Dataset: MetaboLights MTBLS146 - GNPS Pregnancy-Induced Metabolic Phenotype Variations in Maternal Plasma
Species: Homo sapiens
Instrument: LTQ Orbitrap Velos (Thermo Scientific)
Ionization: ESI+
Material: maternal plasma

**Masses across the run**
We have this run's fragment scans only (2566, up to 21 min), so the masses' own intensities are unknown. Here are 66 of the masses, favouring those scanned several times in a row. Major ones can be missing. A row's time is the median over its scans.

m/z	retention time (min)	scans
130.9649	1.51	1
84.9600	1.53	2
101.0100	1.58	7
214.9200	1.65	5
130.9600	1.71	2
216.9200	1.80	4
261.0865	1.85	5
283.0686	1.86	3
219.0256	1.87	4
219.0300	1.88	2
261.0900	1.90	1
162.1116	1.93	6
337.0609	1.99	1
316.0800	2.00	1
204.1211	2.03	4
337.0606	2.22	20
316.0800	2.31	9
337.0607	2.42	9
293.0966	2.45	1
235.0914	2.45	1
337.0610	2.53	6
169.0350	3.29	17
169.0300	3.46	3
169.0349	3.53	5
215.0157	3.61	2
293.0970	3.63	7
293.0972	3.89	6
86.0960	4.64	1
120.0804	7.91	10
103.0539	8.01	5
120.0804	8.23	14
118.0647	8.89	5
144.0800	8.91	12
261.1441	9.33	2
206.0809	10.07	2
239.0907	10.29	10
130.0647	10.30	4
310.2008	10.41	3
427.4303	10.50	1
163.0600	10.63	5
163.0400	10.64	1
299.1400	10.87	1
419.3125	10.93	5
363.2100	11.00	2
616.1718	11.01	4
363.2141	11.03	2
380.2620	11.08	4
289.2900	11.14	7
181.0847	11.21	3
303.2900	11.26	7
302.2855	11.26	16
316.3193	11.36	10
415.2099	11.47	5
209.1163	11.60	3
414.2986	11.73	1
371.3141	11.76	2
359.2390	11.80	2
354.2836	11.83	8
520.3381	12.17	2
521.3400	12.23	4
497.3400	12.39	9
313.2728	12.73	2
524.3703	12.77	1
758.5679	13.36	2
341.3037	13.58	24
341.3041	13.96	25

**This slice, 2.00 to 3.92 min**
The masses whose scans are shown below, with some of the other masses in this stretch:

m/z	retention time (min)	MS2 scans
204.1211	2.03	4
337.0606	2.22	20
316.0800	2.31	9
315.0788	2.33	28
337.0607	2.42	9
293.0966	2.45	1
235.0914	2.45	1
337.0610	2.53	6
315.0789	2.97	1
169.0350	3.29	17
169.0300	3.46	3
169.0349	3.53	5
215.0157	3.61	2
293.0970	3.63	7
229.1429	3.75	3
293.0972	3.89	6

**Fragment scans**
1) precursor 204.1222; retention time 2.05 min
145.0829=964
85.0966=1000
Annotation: The ion is C9H18NO4+. A better scan would help confirm this. Much of the strong signal is not assigned to this ion.

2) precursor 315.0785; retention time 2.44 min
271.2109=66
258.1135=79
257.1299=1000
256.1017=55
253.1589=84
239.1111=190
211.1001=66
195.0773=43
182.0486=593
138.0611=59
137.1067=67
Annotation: Best ion formula, uncertain: C10H16N2NaO8+. A better scan would help confirm this. Much of the strong signal is not assigned to this ion.

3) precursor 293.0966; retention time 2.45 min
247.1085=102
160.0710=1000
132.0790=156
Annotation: Best ion formula, uncertain: C10H17N2O8+. Another ion of the same compound would help confirm this. Much of the strong signal is not assigned to this ion.

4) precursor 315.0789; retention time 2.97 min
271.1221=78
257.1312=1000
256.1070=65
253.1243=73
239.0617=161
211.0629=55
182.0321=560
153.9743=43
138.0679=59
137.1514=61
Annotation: Best ion formula, uncertain: C10H16N2NaO8+. A better scan would help confirm this. Much of the strong signal is not assigned to this ion.

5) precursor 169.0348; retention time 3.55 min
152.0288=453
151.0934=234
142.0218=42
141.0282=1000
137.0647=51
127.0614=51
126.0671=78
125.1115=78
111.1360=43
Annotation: Best ion formula, uncertain: C5H5N4O3+. A better scan would help confirm this.

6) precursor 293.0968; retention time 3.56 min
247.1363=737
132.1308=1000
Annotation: Best ion formula, uncertain: C10H17N2O8+. Another ion of the same compound would help confirm this. Much of the strong signal is not assigned to this ion.

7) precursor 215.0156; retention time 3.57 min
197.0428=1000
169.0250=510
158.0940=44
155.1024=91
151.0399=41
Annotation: Best ion formula, uncertain: C6H8NaO7+. A better scan would help confirm this. Much of the strong signal is not assigned to this ion.

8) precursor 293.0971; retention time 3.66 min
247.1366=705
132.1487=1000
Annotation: Best ion formula, uncertain: C10H17N2O8+. Another ion of the same compound would help confirm this. Much of the strong signal is not assigned to this ion.

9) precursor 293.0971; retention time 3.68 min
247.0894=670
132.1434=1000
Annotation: Best ion formula, uncertain: C10H17N2O8+. Another ion of the same compound would help confirm this. Much of the strong signal is not assigned to this ion.

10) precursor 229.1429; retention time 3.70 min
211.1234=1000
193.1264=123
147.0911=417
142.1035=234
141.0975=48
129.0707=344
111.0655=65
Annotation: Best ion formula, uncertain: C12H21O4+. A better scan would help confirm this. Much of the strong signal is not assigned to this ion.

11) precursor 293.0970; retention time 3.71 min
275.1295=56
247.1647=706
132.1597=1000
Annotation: Best ion formula, uncertain: C10H17N2O8+. Another ion of the same compound would help confirm this. Much of the strong signal is not assigned to this ion.

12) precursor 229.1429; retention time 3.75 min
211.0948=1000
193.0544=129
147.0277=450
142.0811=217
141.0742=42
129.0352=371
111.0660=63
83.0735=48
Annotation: Best ion formula, uncertain: C12H21O4+. A better scan would help confirm this. Much of the strong signal is not assigned to this ion.

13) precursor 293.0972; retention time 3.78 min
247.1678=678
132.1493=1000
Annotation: Best ion formula, uncertain: C10H17N2O8+. Another ion of the same compound would help confirm this. Much of the strong signal is not assigned to this ion.

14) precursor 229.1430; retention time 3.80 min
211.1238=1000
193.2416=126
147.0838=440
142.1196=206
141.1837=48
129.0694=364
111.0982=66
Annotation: Best ion formula, uncertain: C12H21O4+. A better scan would help confirm this. Much of the strong signal is not assigned to this ion.

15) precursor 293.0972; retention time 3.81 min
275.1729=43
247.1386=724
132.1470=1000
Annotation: Best ion formula, uncertain: C10H17N2O8+. Another ion of the same compound would help confirm this. Much of the strong signal is not assigned to this ion.

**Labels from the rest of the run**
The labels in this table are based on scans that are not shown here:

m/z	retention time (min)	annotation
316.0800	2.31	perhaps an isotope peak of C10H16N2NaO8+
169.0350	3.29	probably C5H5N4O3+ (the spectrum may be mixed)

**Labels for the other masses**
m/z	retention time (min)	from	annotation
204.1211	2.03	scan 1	probably C9H18NO4+ (the spectrum may be mixed)
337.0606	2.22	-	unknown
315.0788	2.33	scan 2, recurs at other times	tentatively C10H16N2NaO8+ (the spectrum may be mixed) (perhaps background, or a peak's tail)
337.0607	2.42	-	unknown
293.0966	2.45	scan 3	tentatively C10H17N2O8+ (the spectrum may be mixed)
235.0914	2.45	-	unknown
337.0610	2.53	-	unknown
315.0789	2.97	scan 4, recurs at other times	tentatively C10H16N2NaO8+ (the spectrum may be mixed) (perhaps background, or a peak's tail)
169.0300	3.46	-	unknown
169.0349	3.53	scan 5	tentatively C5H5N4O3+
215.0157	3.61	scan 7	tentatively C6H8NaO7+ (the spectrum may be mixed)
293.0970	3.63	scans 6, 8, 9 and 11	tentatively C10H17N2O8+ (the spectrum may be mixed)
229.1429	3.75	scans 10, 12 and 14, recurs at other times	tentatively C12H21O4+ (the spectrum may be mixed) (perhaps background, or a peak's tail)
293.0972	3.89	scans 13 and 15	tentatively C10H17N2O8+ (the spectrum may be mixed)